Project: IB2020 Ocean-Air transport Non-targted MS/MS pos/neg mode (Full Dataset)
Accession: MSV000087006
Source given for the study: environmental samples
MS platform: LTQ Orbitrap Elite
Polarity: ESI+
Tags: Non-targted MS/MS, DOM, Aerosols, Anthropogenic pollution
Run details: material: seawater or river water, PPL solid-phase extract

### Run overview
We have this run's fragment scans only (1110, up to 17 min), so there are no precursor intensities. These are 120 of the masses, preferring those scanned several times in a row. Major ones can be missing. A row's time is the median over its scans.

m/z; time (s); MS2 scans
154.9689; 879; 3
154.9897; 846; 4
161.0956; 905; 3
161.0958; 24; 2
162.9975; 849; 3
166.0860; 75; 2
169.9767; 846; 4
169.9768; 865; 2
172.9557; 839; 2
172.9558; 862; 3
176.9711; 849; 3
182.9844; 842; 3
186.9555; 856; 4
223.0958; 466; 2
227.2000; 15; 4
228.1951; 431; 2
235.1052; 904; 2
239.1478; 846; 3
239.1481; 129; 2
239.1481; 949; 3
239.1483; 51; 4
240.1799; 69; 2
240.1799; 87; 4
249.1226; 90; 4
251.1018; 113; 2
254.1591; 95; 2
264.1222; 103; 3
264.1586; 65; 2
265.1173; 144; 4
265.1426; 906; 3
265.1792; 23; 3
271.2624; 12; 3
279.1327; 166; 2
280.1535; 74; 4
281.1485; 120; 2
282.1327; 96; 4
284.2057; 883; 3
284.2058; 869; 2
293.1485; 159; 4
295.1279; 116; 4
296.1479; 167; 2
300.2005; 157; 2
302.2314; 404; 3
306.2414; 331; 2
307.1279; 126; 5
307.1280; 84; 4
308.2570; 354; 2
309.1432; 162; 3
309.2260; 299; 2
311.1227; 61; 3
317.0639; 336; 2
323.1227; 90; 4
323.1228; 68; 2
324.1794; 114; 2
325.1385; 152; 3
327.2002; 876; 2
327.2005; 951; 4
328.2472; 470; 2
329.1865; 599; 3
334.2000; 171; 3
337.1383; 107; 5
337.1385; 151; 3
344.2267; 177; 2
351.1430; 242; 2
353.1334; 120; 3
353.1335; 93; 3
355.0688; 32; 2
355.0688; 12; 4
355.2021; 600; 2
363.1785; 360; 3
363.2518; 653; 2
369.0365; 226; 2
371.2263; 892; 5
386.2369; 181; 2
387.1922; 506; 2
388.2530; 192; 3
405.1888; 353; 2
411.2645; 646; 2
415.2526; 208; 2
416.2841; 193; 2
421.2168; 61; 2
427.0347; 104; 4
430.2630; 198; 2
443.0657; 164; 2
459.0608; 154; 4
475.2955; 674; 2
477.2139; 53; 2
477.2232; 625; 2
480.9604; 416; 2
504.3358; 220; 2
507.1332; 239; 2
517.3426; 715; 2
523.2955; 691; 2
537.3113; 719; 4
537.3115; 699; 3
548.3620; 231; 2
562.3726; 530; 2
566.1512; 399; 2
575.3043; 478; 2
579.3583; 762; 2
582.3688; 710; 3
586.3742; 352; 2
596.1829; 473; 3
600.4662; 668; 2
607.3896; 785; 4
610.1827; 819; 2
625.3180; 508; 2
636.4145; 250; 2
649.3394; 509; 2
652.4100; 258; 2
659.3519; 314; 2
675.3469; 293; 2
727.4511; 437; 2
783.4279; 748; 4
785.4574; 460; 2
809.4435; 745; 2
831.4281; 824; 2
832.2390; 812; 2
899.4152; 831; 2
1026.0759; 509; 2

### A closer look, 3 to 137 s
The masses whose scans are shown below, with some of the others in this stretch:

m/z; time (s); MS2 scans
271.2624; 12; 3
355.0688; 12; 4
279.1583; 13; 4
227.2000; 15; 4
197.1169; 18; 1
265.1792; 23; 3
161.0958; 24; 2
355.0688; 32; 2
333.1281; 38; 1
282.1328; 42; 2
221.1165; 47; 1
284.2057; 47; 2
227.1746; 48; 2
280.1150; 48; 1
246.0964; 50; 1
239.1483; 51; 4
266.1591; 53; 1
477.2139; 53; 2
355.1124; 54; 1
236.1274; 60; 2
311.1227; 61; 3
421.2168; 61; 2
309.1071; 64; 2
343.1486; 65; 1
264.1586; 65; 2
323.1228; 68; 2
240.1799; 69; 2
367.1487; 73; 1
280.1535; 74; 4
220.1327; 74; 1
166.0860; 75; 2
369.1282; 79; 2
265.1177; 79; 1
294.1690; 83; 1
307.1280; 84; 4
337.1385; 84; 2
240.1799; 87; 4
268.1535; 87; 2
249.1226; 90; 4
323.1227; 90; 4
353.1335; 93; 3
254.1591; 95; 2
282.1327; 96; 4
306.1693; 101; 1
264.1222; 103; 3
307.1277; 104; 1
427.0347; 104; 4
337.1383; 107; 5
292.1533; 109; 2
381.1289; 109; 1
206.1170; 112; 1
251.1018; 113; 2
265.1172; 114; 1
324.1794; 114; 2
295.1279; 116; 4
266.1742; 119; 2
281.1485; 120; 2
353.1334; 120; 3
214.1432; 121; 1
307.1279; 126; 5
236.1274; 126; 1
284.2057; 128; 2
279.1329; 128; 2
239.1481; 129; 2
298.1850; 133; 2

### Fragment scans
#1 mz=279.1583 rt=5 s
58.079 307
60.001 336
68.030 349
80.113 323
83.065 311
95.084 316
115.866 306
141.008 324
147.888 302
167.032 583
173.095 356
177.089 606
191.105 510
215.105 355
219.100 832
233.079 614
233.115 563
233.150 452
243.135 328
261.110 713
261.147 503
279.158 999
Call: Ion formula C16H23O4+; adduct and structure open.
Peak formulas, by exact mass:
  95.084 = C7H11+
  167.032 = C8H7O4+
  173.095 = C12H13O+
  177.089 = C11H13O2+
  191.105 = C12H15O2+ (C4H8O2 lost)
  215.105 = C14H15O2+
  219.100 = C13H15O3+ (C3H8O lost)
  233.115 = C14H17O3+ (C2H6O lost)
  243.135 = C16H19O2+ (2 H2O lost)
  261.147 = C16H21O3+ (H2O lost)
  279.158 = precursor

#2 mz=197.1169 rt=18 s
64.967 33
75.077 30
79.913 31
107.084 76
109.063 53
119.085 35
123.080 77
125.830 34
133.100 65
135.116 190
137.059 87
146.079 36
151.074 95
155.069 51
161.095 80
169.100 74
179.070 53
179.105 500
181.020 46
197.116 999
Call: Level 3: C11H16O3 | [M+H]+ | Loliolide or isomer | CC1(C)CC(O)CC2(C)OC(=O)C=C12.
Peak formulas, by exact mass:
  107.084 = C8H11+ (C3H6O3 lost)
  109.063 = C7H9O+ (C4H8O2 lost)
  119.085 = C9H11+ (C2H6O3 lost)
  123.080 = C8H11O+ (C3H6O2 lost)
  133.100 = C10H13+ (CH2O2 + H2O lost)
  135.116 = C10H15+ (CH2O3 lost)
  137.059 = C8H9O2+ (C3H8O lost)
  151.074 = C9H11O2+ (C2H6O lost)
  161.095 = C11H13O+ (2 H2O lost)
  179.105 = C11H15O2+ (H2O lost)
  197.116 = precursor

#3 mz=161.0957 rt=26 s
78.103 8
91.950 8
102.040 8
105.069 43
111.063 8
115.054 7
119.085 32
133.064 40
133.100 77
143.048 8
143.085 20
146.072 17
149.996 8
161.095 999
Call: Ion formula C11H13O+; adduct and structure open.
Peak formulas, by exact mass:
  105.069 = C8H9+ (C3H4O lost)
  115.054 = C9H7+ (C2H6O lost)
  119.085 = C9H11+ (C2H2O lost)
  133.064 = C9H9O+ (C2H4 lost)
  133.100 = C10H13+ (CO lost)
  143.085 = C11H11+ (H2O lost)
  146.072 = C10H10O+•
  161.095 = precursor

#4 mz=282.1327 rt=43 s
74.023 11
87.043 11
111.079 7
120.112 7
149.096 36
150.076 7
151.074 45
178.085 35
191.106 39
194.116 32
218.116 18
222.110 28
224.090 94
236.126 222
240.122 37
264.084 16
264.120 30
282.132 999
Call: Likely formula C14H19NO5 ([M+H]+, ion C14H20NO5+).
Peak formulas, by exact mass:
  74.023 = C2H4NO2+
  87.043 = C4H7O2+
  149.096 = C10H13O+
  151.074 = C9H11O2+
  178.085 = C10H12NO2+
  191.106 = C12H15O2+ (C2H5NO3 lost)
  194.116 = C11H16NO2+ (C3H4O3 lost)
  218.116 = C13H16NO2+ (CH2O2 + H2O lost)
  222.110 = C12H16NO3+ (C2H4O2 lost)
  224.090 = C11H14NO4+ (C3H6O lost)
  236.126 = C13H18NO3+ (CH2O2 lost)
  264.120 = C14H18NO4+ (H2O lost)
  282.132 = precursor
Chance of each structure for C14H19NO5 [M+H]+:
  CC(=O)C=CC=C(C)C1CNC(C(=O)O)C1CC(=O)O (in silico) 0.22
  other 0.78

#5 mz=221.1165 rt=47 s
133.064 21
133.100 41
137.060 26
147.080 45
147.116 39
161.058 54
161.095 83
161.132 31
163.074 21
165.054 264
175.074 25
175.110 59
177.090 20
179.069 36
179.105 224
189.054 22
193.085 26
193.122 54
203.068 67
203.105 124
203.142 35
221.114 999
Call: Ion formula C13H17O3+; adduct and structure open.
Peak formulas, by exact mass:
  133.064 = C9H9O+ (C4H8O2 lost)
  133.100 = C10H13+ (C3H4O3 lost)
  137.060 = C8H9O2+ (C5H8O lost)
  147.080 = C10H11O+ (C3H6O2 lost)
  147.116 = C11H15+ (C2H2O3 lost)
  161.058 = C10H9O2+ (C3H8O lost)
  161.095 = C11H13O+ (C2H4O2 lost)
  163.074 = C10H11O2+ (C3H6O lost)
  165.054 = C9H9O3+ (C4H8 lost)
  175.074 = C11H11O2+ (C2H6O lost)
  175.110 = C12H15O+ (CH2O2 lost)
  177.090 = C11H13O2+ (C2H4O lost)
  179.069 = C10H11O3+ (C3H6 lost)
  179.105 = C11H15O2+ (C2H2O lost)
  193.085 = C11H13O3+ (C2H4 lost)
  193.122 = C12H17O2+ (CO lost)
  203.105 = C13H15O2+ (H2O lost)
  221.114 = precursor

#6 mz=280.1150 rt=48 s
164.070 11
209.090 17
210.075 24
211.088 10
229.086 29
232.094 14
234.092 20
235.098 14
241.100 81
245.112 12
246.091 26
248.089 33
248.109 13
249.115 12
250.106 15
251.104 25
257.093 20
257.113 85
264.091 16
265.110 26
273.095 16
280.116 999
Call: Neutral losses: CH4O to 248.089.

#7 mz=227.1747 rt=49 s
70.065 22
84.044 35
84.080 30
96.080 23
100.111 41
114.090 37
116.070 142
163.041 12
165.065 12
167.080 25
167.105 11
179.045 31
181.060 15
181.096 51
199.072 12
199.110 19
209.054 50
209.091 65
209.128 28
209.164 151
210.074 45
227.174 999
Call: Ion formula C12H23N2O2+; adduct and structure open.
Peak formulas, by exact mass:
  70.065 = C4H8N+
  84.044 = C4H6NO+
  84.080 = C5H10N+
  96.080 = C6H10N+
  100.111 = C6H14N+
  114.090 = C6H12NO+
  116.070 = C5H10NO2+
  167.105 = C10H15O2+ (C2H8N2 lost)
  209.164 = C12H21N2O+ (H2O lost)
  227.174 = precursor

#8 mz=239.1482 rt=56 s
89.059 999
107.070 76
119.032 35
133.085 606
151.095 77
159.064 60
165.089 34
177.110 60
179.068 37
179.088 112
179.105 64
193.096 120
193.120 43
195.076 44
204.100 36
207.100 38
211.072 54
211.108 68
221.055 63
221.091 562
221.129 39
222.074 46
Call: Likely formula C10H22O6 ([M+H]+, ion C10H23O6+).
Peak formulas, by exact mass:
  89.059 = C4H9O2+
  107.070 = C4H11O3+
  133.085 = C6H13O3+
  151.095 = C6H15O4+ (C4H8O2 lost)
  159.064 = C7H11O4+
  177.110 = C8H17O4+ (C2H6O2 lost)
Chance of each structure for C10H22O6 [M+H]+:
  pentaethylene glycol, OCCOCCOCCOCCOCCO 0.41
  other 0.59

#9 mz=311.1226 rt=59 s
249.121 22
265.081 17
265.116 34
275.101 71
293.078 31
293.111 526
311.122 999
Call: Ion formula C14H19N2O6+; adduct and structure open.
Peak formulas, by exact mass:
  249.121 = C13H17N2O3+ (CH2O3 lost)
  265.116 = C13H17N2O4+ (CH2O2 lost)
  275.101 = C14H15N2O4+ (2 H2O lost)
  293.111 = C14H17N2O5+ (H2O lost)
  311.122 = precursor
Chance of each structure for C14H18N2O6 [M+H]+:
  O=C(O)CCCCN=CC=C1C=C(C(=O)O)NC(C(=O)O)C1 0.18
  O=C(O)CCCNC1=CC(=O)C(NCCCC(=O)O)=CC1=O 0.16
  other 0.66

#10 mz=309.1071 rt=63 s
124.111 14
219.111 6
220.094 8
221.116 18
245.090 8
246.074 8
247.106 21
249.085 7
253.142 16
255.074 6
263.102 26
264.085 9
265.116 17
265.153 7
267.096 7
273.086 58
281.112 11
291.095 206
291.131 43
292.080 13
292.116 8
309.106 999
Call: Ion formula C14H17N2O6+; adduct and structure open.
Peak formulas, by exact mass:
  124.111 = C8H14N+
  221.116 = C13H17O3+ (CN2O3 lost)
  247.106 = C13H15N2O3+ (CH2O3 lost)
  264.085 = C13H14NO5+ (CH3NO lost)
  265.116 = C13H17N2O4+ (CO2 lost)
  273.086 = C14H13N2O4+ (2 H2O lost)
  291.095 = C14H15N2O5+ (H2O lost)
  292.080 = C14H14NO6+ (NH3 lost)
  309.106 = precursor
Chance of each structure:
  Indicaxanthin, O=C([O-])C1=CC(=CC=[N+]2CCCC2C(=O)O)CC(C(=O)O)N1 as [M+H]+ 0.21
  O=C(O)C1=NC(C(=O)O)CC(C=CNC(CCCO)C(=O)O)=C1 as [M+H-H2O]+ 0.04
  other 0.75

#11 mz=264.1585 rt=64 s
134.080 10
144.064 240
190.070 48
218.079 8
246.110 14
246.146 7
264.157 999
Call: Ion formula C15H22NO3+; adduct and structure open.
Peak formulas, by exact mass:
  134.080 = C5H12NO3+
  144.064 = C6H10NO3+
  264.157 = precursor

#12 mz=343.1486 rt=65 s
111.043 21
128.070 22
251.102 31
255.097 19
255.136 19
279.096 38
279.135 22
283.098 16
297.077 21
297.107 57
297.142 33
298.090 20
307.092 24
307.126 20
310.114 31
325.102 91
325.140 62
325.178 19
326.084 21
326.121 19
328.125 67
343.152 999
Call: Neutral losses: NH3 to 326.121, 2 H2O to 307.126, C2H7N to 298.090, CH2O2 to 297.142. Low-mass fragments fit 128.070 C6H10NO2+, 111.043 C6H7O2+.

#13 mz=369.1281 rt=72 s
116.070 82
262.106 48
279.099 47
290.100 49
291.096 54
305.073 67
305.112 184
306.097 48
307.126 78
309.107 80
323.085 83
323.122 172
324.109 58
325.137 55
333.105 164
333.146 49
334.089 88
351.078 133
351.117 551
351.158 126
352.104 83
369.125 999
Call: Formula only (level 4): C16H20N2O8, [M+H]+.
Peak formulas, by exact mass:
  116.070 = C5H10NO2+
  262.106 = C14H16NO4+
  290.100 = C15H16NO5+ (CH5NO3 lost)
  291.096 = C14H15N2O5+ (C2H6O3 lost)
  305.112 = C15H17N2O5+ (CH2O2 + H2O lost)
  307.126 = C15H19N2O5+ (CH2O3 lost)
  309.107 = C14H17N2O6+ (C2H4O2 lost)
  323.085 = C14H15N2O7+ (C2H6O lost)
  323.122 = C15H19N2O6+ (CH2O2 lost)
  325.137 = C15H21N2O6+ (CO2 lost)
  333.105 = C16H17N2O6+ (2 H2O lost)
  334.089 = C16H16NO7+ (H2O + NH3 lost)
  351.117 = C16H19N2O7+ (H2O lost)
  369.125 = precursor

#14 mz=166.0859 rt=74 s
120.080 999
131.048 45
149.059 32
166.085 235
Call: [M+H]+ of C9H11NO2: Phenylalanine, NC(Cc1ccccc1)C(=O)O. Likely class: Carboxylic acids and derivatives.
Peak formulas, by exact mass:
  120.080 = C8H10N+ phenylalanine immonium
  131.048 = C9H7O+ (H2O + NH3 lost)
  166.085 = precursor
Chance of each structure for C9H11NO2 [M+H]+:
  Phenylalanine, NC(Cc1ccccc1)C(=O)O 0.93
  other 0.07

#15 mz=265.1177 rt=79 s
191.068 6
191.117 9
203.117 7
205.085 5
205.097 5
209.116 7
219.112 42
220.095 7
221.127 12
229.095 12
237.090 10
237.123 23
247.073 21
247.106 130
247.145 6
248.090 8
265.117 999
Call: Ion formula C13H17N2O4+; adduct and structure open.
Peak formulas, by exact mass:
  191.068 = C11H11O3+ (C2H6N2O lost)
  191.117 = C11H15N2O+ (C2H2O3 lost)
  203.117 = C12H15N2O+ (CH2O3 lost)
  205.085 = C12H13O3+ (CH4N2O lost)
  209.116 = C12H17O3+ (CN2O lost)
  220.095 = C12H14NO3+ (CH3NO lost)
  221.127 = C12H17N2O2+ (CO2 lost)
  229.095 = C13H13N2O2+ (2 H2O lost)
  237.123 = C12H17N2O3+ (CO lost)
  247.106 = C13H15N2O3+ (H2O lost)
  248.090 = C13H14NO4+ (NH3 lost)
  265.117 = precursor
Chance of each structure for C13H16N2O4 [M+H]+:
  Sanguinolentaquinone, O=C1C=C(NCCCO)c2c(CCO)c[nH]c2C1=O 0.18
  other 0.82

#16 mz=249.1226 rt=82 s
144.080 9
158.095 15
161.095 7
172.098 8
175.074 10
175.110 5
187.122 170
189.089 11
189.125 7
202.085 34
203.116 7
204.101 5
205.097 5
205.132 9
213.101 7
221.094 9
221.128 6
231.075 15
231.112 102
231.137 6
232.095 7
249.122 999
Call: Ion formula C13H17N2O3+; adduct and structure open.
Peak formulas, by exact mass:
  144.080 = C10H10N+
  158.095 = C11H12N+ (C2H5NO3 lost)
  175.074 = C11H11O2+ (C2H6N2O lost)
  187.122 = C12H15N2+ (CH2O3 lost)
  189.089 = C12H13O2+ (CH4N2O lost)
  202.085 = C12H12NO2+ (CH5NO lost)
  203.116 = C12H15N2O+ (CH2O2 lost)
  205.132 = C12H17N2O+ (CO2 lost)
  213.101 = C13H13N2O+ (2 H2O lost)
  231.112 = C13H15N2O2+ (H2O lost)
  232.095 = C13H14NO3+ (NH3 lost)
  249.122 = precursor

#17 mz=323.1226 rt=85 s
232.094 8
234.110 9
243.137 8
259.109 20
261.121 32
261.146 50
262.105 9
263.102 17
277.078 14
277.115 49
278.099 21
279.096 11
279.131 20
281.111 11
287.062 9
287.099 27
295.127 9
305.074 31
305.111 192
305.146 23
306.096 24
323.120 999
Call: Ion formula C15H19N2O6+; adduct and structure open.
Peak formulas, by exact mass:
  234.110 = C13H16NO3+ (C2H3NO3 lost)
  261.121 = C14H17N2O3+ (CH2O3 lost)
  262.105 = C14H16NO4+ (CH3NO2 lost)
  278.099 = C14H16NO5+ (CH3NO lost)
  279.096 = C13H15N2O5+ (C2H4O lost)
  279.131 = C14H19N2O4+ (CO2 lost)
  281.111 = C13H17N2O5+ (C2H2O lost)
  295.127 = C14H19N2O5+ (CO lost)
  305.111 = C15H17N2O5+ (H2O lost)
  323.120 = precursor

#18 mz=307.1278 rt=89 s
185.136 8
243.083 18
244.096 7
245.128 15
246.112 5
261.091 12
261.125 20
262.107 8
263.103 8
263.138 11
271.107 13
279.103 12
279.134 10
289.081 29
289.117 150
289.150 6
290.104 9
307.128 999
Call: Ion formula C15H19N2O5+; adduct and structure open.
Peak formulas, by exact mass:
  244.096 = C14H14NO3+ (CH5NO2 lost)
  289.117 = C15H17N2O4+ (H2O lost)
  307.128 = precursor

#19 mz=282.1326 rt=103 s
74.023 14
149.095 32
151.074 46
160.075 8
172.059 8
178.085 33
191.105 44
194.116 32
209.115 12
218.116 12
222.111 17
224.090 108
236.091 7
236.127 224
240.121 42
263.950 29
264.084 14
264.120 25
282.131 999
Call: Likely formula C14H19NO5 ([M+H]+, ion C14H20NO5+). Likely class: Carboxylic acids and derivatives.
Peak formulas, by exact mass:
  74.023 = C2H4NO2+
  149.095 = C10H13O+
  151.074 = C9H11O2+
  178.085 = C10H12NO2+
  191.105 = C12H15O2+ (C2H5NO3 lost)
  194.116 = C11H16NO2+ (C3H4O3 lost)
  209.115 = C12H17O3+ (C2H3NO2 lost)
  218.116 = C13H16NO2+ (CH2O2 + H2O lost)
  222.111 = C12H16NO3+ (C2H4O2 lost)
  224.090 = C11H14NO4+ (C3H6O lost)
  236.127 = C13H18NO3+ (CH2O2 lost)
  240.121 = C12H18NO4+ (C2H2O lost)
  264.120 = C14H18NO4+ (H2O lost)
  282.131 = precursor
Chance of each structure for C14H19NO5 [M+H]+:
  CC(=O)C=CC=C(C)C1CNC(C(=O)O)C1CC(=O)O (in silico) 0.22
  other 0.78

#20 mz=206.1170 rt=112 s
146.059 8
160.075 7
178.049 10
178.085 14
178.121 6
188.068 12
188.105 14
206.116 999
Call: Ion formula C12H16NO2+; adduct and structure open.
Peak formulas, by exact mass:
  146.059 = C9H8NO+ (C3H8O lost)
  160.075 = C10H10NO+ (C2H6O lost)
  178.085 = C10H12NO2+ (C2H4 lost)
  178.121 = C11H16NO+ (CO lost)
  188.105 = C12H14NO+ (H2O lost)
  206.116 = precursor

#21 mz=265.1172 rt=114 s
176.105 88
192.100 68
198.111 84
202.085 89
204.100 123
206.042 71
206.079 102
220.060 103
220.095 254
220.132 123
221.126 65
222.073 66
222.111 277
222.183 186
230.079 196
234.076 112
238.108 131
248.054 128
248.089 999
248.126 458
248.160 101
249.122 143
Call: Ion formula C13H17N2O4+; adduct and structure open.
Peak formulas, by exact mass:
  176.105 = C11H14NO+ (C2H3NO3 lost)
  192.100 = C11H14NO2+ (C2H3NO2 lost)
  198.111 = C10H16NO3+ (C3HNO lost)
  202.085 = C12H12NO2+ (CH5NO2 lost)
  204.100 = C12H14NO2+ (CH3NO2 lost)
  206.079 = C11H12NO3+ (C2H5NO lost)
  220.060 = C11H10NO4+ (C2H7N lost)
  220.095 = C12H14NO3+ (CH3NO lost)
  221.126 = C12H17N2O2+ (CO2 lost)
  222.111 = C12H16NO3+ (HNCO lost)
  230.079 = C13H12NO3+ (H2O + NH3 lost)
  248.089 = C13H14NO4+ (NH3 lost)

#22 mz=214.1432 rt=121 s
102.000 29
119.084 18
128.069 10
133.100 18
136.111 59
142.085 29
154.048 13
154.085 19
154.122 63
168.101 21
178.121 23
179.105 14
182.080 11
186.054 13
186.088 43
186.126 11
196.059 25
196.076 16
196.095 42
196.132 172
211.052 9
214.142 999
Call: Likely formula C11H19NO3 ([M+H]+, ion C11H20NO3+).
Peak formulas, by exact mass:
  119.084 = C9H11+
  128.069 = C6H10NO2+ (C5H10O lost)
  133.100 = C10H13+
  136.111 = C9H14N+ (C2H6O3 lost)
  142.085 = C7H12NO2+ (C4H8O lost)
  154.085 = C8H12NO2+ (C3H8O lost)
  154.122 = C9H16NO+ (C2H4O2 lost)
  168.101 = C9H14NO2+ (C2H6O lost)
  178.121 = C11H16NO+ (2 H2O lost)
  179.105 = C11H15O2+ (H2O + NH3 lost)
  196.132 = C11H18NO2+ (H2O lost)
  214.142 = precursor

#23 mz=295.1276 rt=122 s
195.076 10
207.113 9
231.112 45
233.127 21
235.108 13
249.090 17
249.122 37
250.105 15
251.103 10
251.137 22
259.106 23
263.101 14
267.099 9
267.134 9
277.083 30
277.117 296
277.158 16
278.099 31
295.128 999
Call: Ion formula C14H19N2O5+; adduct and structure open.
Peak formulas, by exact mass:
  233.127 = C13H17N2O2+ (CH2O3 lost)
  249.122 = C13H17N2O3+ (CH2O2 lost)
  250.105 = C13H16NO4+ (CH3NO lost)
  251.137 = C13H19N2O3+ (CO2 lost)
  259.106 = C14H15N2O3+ (2 H2O lost)
  263.101 = C13H15N2O4+ (CH4O lost)
  277.117 = C14H17N2O4+ (H2O lost)
  295.128 = precursor

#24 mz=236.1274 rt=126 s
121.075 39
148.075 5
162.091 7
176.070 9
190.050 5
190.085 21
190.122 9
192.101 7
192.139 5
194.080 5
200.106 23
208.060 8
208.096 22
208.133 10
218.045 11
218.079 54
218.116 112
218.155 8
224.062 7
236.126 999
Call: Ion formula C13H18NO3+; adduct and structure open.
Peak formulas, by exact mass:
  148.075 = C9H10NO+ (C4H8O2 lost)
  176.070 = C10H10NO2+ (C3H8O lost)
  190.085 = C11H12NO2+ (C2H6O lost)
  192.101 = C11H14NO2+ (C2H4O lost)
  194.080 = C10H12NO3+ (C3H6 lost)
  200.106 = C13H14NO+ (2 H2O lost)
  208.096 = C11H14NO3+ (C2H4 lost)
  218.116 = C13H16NO2+ (H2O lost)
  236.126 = precursor

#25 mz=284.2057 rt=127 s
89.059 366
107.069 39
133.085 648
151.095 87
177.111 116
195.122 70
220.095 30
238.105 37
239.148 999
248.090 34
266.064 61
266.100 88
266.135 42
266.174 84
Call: Likely formula C12H26O6 ([M+NH4]+, ion C12H30NO6+). Likely class: Organooxygen compounds.
Peak formulas, by exact mass:
  89.059 = C4H9O2+
  133.085 = C6H13O3+
  151.095 = C6H15O4+
  195.122 = C8H19O5+ (C4H11NO lost)
  239.148 = C10H23O6+ (C2H7N lost)
Chance of each structure for C12H26O6 [M+NH4]+:
  3,6,9,12,15-Pentaoxaheptadecan-1-ol, CCOCCOCCOCCOCCOCCO 0.41
  other 0.59

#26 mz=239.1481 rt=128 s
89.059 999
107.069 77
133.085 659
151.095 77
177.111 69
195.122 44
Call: Ion formula C10H23O6+; adduct and structure open. Likely class: Organooxygen compounds. Possibly formed in the source.
Peak formulas, by exact mass:
  89.059 = C4H9O2+
  107.069 = C4H11O3+
  133.085 = C6H13O3+
  151.095 = C6H15O4+ (C4H8O2 lost)
  177.111 = C8H17O4+ (C2H6O2 lost)
  195.122 = C8H19O5+ (C2H4O lost)

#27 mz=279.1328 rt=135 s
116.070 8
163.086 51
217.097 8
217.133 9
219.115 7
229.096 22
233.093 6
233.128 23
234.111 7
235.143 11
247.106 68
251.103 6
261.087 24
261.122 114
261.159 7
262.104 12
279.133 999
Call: Ion formula C14H19N2O4+; adduct and structure open.
Peak formulas, by exact mass:
  116.070 = C5H10NO2+
  163.086 = C9H11N2O+
  217.133 = C13H17N2O+ (CH2O3 lost)
  229.096 = C13H13N2O2+
  234.111 = C13H16NO3+ (CH3NO lost)
  235.143 = C13H19N2O2+ (CO2 lost)
  247.106 = C13H15N2O3+ (CH4O lost)
  261.122 = C14H17N2O3+ (H2O lost)
  279.133 = precursor

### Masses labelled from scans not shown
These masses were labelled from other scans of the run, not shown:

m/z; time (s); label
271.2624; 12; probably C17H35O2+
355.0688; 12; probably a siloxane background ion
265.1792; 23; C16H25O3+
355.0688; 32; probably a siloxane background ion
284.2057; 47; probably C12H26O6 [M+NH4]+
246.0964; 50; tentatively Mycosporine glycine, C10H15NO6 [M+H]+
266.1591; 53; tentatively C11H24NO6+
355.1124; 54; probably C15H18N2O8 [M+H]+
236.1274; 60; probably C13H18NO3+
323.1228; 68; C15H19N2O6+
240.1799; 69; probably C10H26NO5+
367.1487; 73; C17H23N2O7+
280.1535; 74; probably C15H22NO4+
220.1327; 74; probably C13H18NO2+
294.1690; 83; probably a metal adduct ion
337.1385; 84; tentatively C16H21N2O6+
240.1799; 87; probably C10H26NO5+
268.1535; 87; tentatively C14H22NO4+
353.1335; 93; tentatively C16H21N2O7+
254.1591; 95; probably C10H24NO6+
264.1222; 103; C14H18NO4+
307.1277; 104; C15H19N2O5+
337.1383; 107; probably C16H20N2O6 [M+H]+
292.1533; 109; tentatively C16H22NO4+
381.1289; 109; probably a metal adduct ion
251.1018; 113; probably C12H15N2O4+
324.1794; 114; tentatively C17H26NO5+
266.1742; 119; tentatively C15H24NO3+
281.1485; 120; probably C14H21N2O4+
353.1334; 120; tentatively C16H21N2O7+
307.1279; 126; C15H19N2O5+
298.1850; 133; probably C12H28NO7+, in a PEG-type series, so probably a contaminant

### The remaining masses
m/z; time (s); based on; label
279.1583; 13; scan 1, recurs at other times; C16H23O4+ (perhaps background, or a peak's tail)
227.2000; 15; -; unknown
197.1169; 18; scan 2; tentatively Loliolide or an isomer, C11H16O3 [M+H]+
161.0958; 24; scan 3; C11H13O+
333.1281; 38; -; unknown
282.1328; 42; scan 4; probably C14H19NO5 [M+H]+
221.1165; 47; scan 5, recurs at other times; C13H17O3+ (perhaps background, or a peak's tail)
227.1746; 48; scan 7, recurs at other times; C12H23N2O2+ (perhaps background, or a peak's tail)
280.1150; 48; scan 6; unknown
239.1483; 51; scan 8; probably C10H22O6 [M+H]+
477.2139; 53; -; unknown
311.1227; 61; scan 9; C14H19N2O6+
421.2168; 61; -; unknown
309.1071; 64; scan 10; C14H17N2O6+
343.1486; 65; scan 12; unknown
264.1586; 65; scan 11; C15H22NO3+
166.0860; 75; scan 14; Phenylalanine, C9H11NO2 [M+H]+
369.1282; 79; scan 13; probably C16H20N2O8 [M+H]+
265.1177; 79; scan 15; C13H17N2O4+
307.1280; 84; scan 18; C15H19N2O5+
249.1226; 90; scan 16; C13H17N2O3+
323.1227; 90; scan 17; C15H19N2O6+
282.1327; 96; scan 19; probably C14H19NO5 [M+H]+
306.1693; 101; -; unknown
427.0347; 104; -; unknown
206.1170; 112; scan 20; C12H16NO2+
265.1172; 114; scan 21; C13H17N2O4+
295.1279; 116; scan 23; C14H19N2O5+
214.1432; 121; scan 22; probably C11H19NO3 [M+H]+
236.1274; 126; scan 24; C13H18NO3+
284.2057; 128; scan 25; probably C12H26O6 [M+NH4]+, in a PEG-type series, so probably a contaminant
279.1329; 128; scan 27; C14H19N2O4+
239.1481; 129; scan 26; C10H23O6+